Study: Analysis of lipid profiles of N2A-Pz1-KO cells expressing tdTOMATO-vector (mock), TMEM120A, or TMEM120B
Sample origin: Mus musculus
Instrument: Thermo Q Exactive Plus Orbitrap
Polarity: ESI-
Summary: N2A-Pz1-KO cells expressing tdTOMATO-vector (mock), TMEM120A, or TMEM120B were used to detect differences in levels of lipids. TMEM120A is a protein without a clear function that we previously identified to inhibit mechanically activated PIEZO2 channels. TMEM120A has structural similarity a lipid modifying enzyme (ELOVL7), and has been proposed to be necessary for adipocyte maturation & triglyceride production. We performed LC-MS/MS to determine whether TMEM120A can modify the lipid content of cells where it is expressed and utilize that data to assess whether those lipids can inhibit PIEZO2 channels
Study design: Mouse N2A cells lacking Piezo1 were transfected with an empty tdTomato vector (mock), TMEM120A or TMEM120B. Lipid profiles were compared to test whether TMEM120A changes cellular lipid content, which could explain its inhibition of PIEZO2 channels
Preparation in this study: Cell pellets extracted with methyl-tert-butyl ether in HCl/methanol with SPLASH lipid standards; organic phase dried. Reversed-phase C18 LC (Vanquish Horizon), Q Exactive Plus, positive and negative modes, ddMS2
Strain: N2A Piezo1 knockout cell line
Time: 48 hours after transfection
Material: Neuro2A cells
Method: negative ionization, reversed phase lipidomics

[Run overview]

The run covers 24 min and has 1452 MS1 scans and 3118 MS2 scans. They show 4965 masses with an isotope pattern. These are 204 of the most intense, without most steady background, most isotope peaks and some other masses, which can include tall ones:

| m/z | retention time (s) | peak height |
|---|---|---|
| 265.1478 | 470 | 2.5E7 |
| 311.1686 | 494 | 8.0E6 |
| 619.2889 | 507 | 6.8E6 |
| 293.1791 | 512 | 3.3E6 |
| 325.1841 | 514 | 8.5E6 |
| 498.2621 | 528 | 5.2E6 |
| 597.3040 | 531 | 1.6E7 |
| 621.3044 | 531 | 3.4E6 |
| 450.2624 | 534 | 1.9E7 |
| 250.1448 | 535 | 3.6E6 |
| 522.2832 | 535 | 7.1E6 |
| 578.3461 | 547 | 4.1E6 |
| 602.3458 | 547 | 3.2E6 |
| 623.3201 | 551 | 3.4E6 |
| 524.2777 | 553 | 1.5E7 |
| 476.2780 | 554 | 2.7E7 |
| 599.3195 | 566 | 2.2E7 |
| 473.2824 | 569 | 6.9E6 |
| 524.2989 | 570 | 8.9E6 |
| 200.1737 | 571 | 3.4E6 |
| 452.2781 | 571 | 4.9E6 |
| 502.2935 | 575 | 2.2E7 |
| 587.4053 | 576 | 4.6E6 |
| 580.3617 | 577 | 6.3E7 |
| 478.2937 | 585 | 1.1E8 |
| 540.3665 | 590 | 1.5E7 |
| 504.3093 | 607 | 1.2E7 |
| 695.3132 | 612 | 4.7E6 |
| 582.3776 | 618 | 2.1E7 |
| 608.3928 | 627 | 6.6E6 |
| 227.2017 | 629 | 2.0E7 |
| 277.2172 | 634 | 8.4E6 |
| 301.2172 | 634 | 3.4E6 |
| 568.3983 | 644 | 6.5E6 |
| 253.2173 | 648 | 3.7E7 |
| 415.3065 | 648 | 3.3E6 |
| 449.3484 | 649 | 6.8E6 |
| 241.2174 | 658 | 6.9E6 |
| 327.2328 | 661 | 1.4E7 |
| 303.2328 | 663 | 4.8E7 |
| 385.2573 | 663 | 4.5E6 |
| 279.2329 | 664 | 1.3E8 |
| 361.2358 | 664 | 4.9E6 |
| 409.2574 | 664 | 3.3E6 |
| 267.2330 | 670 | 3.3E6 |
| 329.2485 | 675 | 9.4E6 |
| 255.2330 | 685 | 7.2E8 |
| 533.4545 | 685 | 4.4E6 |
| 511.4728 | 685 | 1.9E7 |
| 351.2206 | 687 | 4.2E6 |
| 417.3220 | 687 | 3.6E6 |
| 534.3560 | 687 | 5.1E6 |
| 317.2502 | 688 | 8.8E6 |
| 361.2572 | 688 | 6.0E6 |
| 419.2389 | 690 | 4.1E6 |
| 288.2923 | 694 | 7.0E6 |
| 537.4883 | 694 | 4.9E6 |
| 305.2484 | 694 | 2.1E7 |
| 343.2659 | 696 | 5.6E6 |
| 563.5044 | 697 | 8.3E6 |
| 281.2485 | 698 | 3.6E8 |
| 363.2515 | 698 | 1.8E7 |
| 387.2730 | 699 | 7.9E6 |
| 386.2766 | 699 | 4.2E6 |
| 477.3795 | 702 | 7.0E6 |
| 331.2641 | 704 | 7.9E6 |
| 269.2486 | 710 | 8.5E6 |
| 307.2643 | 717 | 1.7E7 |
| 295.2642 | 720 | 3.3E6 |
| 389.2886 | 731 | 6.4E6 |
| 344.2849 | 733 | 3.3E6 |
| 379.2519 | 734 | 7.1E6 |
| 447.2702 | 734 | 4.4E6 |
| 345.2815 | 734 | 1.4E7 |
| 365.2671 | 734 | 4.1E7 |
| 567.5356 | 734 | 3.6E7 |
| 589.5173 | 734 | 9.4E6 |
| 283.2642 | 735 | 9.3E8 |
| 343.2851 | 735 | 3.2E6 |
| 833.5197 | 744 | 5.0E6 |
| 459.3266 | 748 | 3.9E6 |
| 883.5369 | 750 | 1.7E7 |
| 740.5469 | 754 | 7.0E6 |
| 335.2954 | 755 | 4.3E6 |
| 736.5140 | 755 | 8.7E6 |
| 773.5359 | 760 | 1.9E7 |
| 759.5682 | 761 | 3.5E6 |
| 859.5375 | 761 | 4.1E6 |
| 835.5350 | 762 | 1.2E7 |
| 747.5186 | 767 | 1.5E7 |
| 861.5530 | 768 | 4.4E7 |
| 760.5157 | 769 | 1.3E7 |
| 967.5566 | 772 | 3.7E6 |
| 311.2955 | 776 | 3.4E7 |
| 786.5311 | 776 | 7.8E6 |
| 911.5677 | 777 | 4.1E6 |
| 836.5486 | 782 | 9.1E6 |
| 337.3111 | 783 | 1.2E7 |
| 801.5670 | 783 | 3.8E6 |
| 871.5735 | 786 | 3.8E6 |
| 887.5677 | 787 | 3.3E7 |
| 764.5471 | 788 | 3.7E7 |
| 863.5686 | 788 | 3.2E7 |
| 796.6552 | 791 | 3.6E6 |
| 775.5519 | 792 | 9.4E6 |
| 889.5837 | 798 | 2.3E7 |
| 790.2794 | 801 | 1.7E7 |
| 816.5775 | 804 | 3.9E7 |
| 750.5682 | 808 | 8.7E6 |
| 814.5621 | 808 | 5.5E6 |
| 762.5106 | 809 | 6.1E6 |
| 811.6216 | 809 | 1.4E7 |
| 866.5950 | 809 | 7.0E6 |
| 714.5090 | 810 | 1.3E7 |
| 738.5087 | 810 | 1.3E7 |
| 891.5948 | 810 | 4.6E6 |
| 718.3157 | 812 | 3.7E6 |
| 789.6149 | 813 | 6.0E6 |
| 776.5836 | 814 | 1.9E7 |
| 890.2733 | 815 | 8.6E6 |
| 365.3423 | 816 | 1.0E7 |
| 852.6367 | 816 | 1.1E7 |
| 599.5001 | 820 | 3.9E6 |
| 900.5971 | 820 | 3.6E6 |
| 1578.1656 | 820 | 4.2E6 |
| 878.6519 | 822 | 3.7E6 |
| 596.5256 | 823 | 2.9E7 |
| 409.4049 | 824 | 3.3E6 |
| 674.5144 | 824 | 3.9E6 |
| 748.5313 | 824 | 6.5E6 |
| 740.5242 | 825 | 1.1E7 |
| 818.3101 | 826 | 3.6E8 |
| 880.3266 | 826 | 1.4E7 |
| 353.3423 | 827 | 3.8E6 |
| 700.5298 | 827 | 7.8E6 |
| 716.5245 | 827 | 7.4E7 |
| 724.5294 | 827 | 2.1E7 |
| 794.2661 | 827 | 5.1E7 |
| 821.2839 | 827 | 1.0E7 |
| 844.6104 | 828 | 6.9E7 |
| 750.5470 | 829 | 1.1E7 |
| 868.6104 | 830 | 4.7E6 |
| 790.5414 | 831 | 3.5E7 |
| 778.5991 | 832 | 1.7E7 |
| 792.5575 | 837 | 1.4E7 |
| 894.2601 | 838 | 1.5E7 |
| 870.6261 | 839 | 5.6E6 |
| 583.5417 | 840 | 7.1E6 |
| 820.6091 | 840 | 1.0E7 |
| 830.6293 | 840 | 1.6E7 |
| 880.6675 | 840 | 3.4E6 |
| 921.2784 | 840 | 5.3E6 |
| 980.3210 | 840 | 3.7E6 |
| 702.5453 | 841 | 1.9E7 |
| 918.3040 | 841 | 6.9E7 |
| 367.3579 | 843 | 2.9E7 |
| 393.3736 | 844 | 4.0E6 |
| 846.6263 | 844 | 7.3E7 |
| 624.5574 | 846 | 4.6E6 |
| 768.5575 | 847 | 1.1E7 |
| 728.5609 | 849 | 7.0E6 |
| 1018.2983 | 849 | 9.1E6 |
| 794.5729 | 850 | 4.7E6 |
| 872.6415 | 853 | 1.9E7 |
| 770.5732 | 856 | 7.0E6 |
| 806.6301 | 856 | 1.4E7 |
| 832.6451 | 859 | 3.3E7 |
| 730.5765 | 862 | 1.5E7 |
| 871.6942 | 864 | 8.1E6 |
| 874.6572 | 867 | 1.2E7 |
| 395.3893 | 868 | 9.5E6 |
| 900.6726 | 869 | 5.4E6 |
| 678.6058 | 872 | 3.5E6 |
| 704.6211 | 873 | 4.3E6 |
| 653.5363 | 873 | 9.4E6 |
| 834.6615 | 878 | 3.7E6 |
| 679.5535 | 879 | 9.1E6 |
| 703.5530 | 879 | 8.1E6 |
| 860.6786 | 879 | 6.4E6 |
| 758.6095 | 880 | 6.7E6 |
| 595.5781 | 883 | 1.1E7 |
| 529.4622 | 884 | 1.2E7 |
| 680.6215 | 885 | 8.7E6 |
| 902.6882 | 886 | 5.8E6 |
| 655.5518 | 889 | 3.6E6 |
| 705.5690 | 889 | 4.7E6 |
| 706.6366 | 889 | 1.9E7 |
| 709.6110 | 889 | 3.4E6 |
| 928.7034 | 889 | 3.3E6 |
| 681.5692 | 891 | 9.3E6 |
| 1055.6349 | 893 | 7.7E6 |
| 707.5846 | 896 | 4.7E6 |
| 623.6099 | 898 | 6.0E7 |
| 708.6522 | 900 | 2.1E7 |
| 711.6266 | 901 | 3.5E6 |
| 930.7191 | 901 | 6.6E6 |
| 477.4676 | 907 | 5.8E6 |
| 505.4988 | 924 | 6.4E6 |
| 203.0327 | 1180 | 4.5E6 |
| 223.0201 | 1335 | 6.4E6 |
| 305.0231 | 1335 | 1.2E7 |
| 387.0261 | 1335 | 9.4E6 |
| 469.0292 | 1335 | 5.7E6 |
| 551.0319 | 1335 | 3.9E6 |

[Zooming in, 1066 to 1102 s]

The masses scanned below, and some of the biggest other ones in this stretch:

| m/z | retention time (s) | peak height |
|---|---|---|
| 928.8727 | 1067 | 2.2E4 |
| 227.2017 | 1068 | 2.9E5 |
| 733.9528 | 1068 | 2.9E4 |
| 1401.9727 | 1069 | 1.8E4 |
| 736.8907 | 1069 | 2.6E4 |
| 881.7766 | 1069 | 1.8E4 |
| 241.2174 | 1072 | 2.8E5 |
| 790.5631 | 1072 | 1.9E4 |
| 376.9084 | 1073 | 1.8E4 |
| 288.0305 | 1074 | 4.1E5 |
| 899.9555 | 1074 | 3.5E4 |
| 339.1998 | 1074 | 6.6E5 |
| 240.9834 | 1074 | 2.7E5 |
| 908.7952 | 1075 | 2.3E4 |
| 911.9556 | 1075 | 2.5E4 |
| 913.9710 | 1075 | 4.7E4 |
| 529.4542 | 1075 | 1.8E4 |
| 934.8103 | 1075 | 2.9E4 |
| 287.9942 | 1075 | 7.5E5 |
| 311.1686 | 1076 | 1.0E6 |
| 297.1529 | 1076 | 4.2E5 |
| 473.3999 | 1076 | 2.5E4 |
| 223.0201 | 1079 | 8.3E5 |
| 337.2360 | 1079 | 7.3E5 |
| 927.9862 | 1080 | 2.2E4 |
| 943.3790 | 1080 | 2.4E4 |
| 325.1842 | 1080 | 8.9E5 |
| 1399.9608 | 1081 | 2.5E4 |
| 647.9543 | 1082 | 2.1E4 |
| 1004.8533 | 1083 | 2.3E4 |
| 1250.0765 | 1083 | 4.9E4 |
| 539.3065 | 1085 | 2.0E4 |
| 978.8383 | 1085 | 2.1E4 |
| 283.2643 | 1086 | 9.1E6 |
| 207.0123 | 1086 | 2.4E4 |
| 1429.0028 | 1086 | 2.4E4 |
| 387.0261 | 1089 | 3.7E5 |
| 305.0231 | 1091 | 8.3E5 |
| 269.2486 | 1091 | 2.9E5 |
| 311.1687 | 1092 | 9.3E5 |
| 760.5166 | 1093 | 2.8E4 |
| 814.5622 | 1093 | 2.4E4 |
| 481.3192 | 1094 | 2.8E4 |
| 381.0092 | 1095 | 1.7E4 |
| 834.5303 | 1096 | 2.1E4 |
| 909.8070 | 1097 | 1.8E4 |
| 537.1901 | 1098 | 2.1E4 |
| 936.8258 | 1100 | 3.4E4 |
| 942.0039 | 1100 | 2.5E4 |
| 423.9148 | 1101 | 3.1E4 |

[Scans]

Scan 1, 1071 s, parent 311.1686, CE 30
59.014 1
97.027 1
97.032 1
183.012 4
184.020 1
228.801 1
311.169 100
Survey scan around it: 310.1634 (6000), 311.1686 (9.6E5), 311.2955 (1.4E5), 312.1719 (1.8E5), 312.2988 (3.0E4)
Tentatively 4-undecan-3-ylbenzenesulfonic acid, CCCCCCCCC(CC)c1ccc(S(=O)(=O)O)cc1 or a related isomer (C17H28O3S, [M-H]-). Confidence 0.51. Class: Benzene and substituted derivatives.
Peak formulas, by exact mass: 59.014: C2H3O2-; 183.012: C8H7O3S-; 184.020: C8H8O3S-•; 311.169: C17H27O3S- (precursor)
Ranked candidates for C17H28O3S [M-H]-: 4-undecan-3-ylbenzenesulfonic acid, CCCCCCCCC(CC)c1ccc(S(=O)(=O)O)cc1: 6%; 4-undecan-2-ylbenzenesulfonic acid, CCCCCCCCCC(C)c1ccc(S(=O)(=O)O)cc1: 6%; C11-LAS, CCCCCCC(CCCC)c1ccc(S(=O)(=O)O)cc1: 3%; none of these: 85%

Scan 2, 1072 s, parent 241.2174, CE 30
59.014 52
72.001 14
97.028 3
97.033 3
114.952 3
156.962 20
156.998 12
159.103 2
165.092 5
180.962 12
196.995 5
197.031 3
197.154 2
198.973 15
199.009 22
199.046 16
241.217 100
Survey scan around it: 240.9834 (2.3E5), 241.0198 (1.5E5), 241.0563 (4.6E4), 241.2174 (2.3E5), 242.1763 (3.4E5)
Likely formula C15H30O2 ([M-H]-, ion C15H29O2-). The spectrum may be mixed.

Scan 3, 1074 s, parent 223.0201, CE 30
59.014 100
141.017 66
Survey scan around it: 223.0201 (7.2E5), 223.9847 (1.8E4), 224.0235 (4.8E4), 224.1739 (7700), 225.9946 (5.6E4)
Reads as salt cluster ion (C6H9O6Na2-). Confidence 0.97.

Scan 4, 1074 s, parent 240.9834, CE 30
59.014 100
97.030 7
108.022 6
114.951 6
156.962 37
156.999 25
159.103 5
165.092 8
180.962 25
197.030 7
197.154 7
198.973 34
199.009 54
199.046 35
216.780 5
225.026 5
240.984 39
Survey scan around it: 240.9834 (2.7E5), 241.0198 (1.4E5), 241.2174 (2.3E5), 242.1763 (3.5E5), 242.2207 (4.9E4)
Losses from the precursor: C2H2O to 198.973. The spectrum may be mixed.

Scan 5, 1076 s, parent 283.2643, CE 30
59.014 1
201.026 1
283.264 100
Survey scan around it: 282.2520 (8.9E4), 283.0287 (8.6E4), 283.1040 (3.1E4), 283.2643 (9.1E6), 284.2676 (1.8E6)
The ion is C18H35O2-.

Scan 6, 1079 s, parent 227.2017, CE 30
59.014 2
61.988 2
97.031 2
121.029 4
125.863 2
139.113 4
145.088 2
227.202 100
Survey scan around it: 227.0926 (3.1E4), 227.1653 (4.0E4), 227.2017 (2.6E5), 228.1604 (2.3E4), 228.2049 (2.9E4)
The ion is C14H27O2-.

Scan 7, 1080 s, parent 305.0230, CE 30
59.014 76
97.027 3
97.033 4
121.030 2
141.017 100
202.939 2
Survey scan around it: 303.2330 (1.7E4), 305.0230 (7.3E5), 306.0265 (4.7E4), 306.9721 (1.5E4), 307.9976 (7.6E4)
Reads as salt cluster ion (C8H12O8Na3-). Confidence 0.96.

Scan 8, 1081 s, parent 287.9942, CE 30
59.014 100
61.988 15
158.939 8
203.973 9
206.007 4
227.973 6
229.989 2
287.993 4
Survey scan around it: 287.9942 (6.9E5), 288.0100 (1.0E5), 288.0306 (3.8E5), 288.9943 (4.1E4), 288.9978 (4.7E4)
By mass alone: 59.014 C2H3O2-. Candidate ion formulas, none certain: C6H11NO8PS-, score 0.11.

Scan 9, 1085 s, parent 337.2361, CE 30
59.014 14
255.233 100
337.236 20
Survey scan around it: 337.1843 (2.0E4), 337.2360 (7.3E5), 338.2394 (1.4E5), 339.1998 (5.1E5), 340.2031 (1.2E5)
Best ion formula, uncertain: C18H34NaO4-. This ion alone may not settle the call. Confidence 0.75.
Peak formulas, by exact mass: 59.014: C2H3O2-; 255.233: C16H31O2- loss of C2H3NaO2; 337.236: C18H34NaO4- (precursor)

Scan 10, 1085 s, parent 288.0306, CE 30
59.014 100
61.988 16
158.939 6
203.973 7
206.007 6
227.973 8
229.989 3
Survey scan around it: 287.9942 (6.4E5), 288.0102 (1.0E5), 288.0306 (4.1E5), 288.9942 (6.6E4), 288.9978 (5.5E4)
By mass alone: 59.014 C2H3O2-. Candidate ion formulas, none certain: C7H15NO7PS-, score 0.14. The spectrum may be mixed.

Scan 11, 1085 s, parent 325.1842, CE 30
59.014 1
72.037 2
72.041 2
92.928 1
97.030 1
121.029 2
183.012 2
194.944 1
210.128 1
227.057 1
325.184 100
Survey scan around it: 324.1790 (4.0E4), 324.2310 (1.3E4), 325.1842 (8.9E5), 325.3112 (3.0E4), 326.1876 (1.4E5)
Best ion formula, uncertain: C18H29O3S-. Confidence 0.62.
Peak formulas, by exact mass: 59.014: C2H3O2-; 97.030: C5H5O2-; 121.029: C7H5O2-; 183.012: C8H7O3S-; 210.128: C12H18O3-•; 325.184: C18H29O3S- (precursor)
Ranked candidates for C18H30O3S [M-H]-: 2-dodecylbenzenesulfonic acid, CCCCCCCCCCCCc1ccccc1S(=O)(=O)O: 29%; 4-dodecan-3-ylbenzenesulfonic acid, CCCCCCCCCC(CC)c1ccc(S(=O)(=O)O)cc1: 4%; Dodecylbenzenesulfonic acid, CCCCCCCCCCCCc1ccc(S(=O)(=O)O)cc1: 4%; none of these: 63%

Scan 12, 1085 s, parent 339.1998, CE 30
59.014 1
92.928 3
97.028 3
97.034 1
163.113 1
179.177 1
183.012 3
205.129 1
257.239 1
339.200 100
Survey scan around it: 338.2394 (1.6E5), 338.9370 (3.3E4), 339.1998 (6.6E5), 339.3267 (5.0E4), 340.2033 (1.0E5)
Best ion formula, uncertain: C19H31O3S-. Confidence 0.58.
Peak formulas, by exact mass: 59.014: C2H3O2-; 97.028: C5H5O2-; 163.113: C11H15O-; 183.012: C8H7O3S-; 339.200: C19H31O3S- (precursor)
Ranked candidates for C19H32O3S [M-H]-: 4-tridecylbenzenesulfonic acid, CCCCCCCCCCCCCc1ccc(S(=O)(=O)O)cc1: 7%; 4-tridecan-3-ylbenzenesulfonic acid, CCCCCCCCCCC(CC)c1ccc(S(=O)(=O)O)cc1: 5%; none of these: 88%

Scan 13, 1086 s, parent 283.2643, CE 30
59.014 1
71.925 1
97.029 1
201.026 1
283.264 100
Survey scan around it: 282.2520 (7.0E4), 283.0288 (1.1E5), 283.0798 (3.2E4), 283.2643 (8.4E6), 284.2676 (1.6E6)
Likely formula C18H36O2 ([M-H]-, ion C18H35O2-).

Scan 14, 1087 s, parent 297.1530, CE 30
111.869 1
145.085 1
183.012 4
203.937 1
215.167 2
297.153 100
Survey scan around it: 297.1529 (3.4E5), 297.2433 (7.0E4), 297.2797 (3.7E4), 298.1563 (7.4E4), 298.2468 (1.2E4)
Likely formula C16H26O3S ([M-H]-, ion C16H25O3S-). Confidence 0.92. Class: Benzene and substituted derivatives. A better scan would help confirm this.
Peak formulas, by exact mass: 183.012: C8H7O3S-; 215.167: C12H23O3- loss of C4H2S; 297.153: C16H25O3S- (precursor)
Ranked candidates for C16H26O3S [M-H]-: 4-decan-2-ylbenzenesulfonic acid, CCCCCCCCC(C)c1ccc(S(=O)(=O)O)cc1: 8%; 4-decan-3-ylbenzenesulfonic acid, CCCCCCCC(CC)c1ccc(S(=O)(=O)O)cc1: 5%; none of these: 87%

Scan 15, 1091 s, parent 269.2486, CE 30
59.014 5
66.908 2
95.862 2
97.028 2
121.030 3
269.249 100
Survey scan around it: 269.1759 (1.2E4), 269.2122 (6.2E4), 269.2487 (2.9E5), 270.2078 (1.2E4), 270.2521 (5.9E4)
Best ion formula, uncertain: C17H33O2-.

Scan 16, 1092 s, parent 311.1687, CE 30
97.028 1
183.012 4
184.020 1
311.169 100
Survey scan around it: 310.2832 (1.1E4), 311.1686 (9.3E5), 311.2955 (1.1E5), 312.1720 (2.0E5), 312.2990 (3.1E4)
Tentatively 4-undecan-3-ylbenzenesulfonic acid, CCCCCCCCC(CC)c1ccc(S(=O)(=O)O)cc1 or a related isomer (C17H28O3S, [M-H]-). Confidence 0.51. Class: Benzene and substituted derivatives.
Peak formulas, by exact mass: 183.012: C8H7O3S-; 184.020: C8H8O3S-•; 311.169: C17H27O3S- (precursor)
Ranked candidates for C17H28O3S [M-H]-: 4-undecan-3-ylbenzenesulfonic acid, CCCCCCCCC(CC)c1ccc(S(=O)(=O)O)cc1: 7%; 4-undecan-2-ylbenzenesulfonic acid, CCCCCCCCCC(C)c1ccc(S(=O)(=O)O)cc1: 6%; C11-LAS, CCCCCCC(CCCC)c1ccc(S(=O)(=O)O)cc1: 3%; none of these: 84%

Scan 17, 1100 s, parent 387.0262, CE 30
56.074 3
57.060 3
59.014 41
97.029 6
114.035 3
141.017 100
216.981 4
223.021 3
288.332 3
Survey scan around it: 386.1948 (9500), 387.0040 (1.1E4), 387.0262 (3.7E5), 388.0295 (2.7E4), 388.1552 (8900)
Reads as salt cluster ion (C10H15O10Na4-). Confidence 0.86.

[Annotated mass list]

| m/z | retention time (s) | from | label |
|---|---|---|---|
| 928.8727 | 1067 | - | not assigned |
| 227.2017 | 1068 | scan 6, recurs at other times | probably C14H27O2- (perhaps background, or a peak's tail) |
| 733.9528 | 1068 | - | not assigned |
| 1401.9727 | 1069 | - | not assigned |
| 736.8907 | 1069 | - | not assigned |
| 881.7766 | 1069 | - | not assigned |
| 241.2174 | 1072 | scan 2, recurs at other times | probably C15H30O2 [M-H]- (the spectrum may be mixed) (perhaps background, or a peak's tail) |
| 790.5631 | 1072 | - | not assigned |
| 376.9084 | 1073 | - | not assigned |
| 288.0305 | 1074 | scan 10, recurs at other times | not assigned (perhaps background, or a peak's tail) |
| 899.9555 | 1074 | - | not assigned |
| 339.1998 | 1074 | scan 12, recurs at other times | tentatively C19H31O3S- (perhaps background, or a peak's tail) |
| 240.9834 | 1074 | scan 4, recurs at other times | not assigned (perhaps background, or a peak's tail) |
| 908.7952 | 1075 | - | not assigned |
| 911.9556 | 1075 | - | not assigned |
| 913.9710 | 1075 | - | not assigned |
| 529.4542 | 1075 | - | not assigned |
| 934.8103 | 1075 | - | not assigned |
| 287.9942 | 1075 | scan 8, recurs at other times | not assigned (perhaps background, or a peak's tail) |
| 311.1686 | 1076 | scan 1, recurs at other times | tentatively 4-undecan-3-ylbenzenesulfonic acid or an isomer, C17H28O3S [M-H]-, usually a lab contaminant (perhaps background, or a peak's tail) |
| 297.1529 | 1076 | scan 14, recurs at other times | probably C16H26O3S [M-H]- (perhaps background, or a peak's tail) |
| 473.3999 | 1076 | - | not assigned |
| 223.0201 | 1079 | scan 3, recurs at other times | probably a salt cluster ion (perhaps background, or a peak's tail) |
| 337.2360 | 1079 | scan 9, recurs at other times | tentatively C18H34NaO4- (perhaps background, or a peak's tail) |
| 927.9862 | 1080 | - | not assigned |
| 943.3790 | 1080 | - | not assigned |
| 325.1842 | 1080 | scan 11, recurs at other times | tentatively C18H29O3S- (perhaps background, or a peak's tail) |
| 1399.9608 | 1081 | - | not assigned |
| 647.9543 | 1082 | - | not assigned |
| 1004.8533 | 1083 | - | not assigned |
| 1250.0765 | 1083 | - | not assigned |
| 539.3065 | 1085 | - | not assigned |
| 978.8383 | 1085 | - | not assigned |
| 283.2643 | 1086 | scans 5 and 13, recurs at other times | probably C18H36O2 [M-H]- (perhaps background, or a peak's tail) |
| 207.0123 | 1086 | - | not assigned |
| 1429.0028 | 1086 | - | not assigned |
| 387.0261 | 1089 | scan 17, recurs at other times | probably a salt cluster ion (perhaps background, or a peak's tail) |
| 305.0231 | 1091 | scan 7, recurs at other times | probably a salt cluster ion (perhaps background, or a peak's tail) |
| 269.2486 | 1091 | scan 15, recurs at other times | tentatively C17H33O2- (perhaps background, or a peak's tail) |
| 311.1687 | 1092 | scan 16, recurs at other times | tentatively 4-undecan-3-ylbenzenesulfonic acid or an isomer, C17H28O3S [M-H]-, usually a lab contaminant (perhaps background, or a peak's tail) |
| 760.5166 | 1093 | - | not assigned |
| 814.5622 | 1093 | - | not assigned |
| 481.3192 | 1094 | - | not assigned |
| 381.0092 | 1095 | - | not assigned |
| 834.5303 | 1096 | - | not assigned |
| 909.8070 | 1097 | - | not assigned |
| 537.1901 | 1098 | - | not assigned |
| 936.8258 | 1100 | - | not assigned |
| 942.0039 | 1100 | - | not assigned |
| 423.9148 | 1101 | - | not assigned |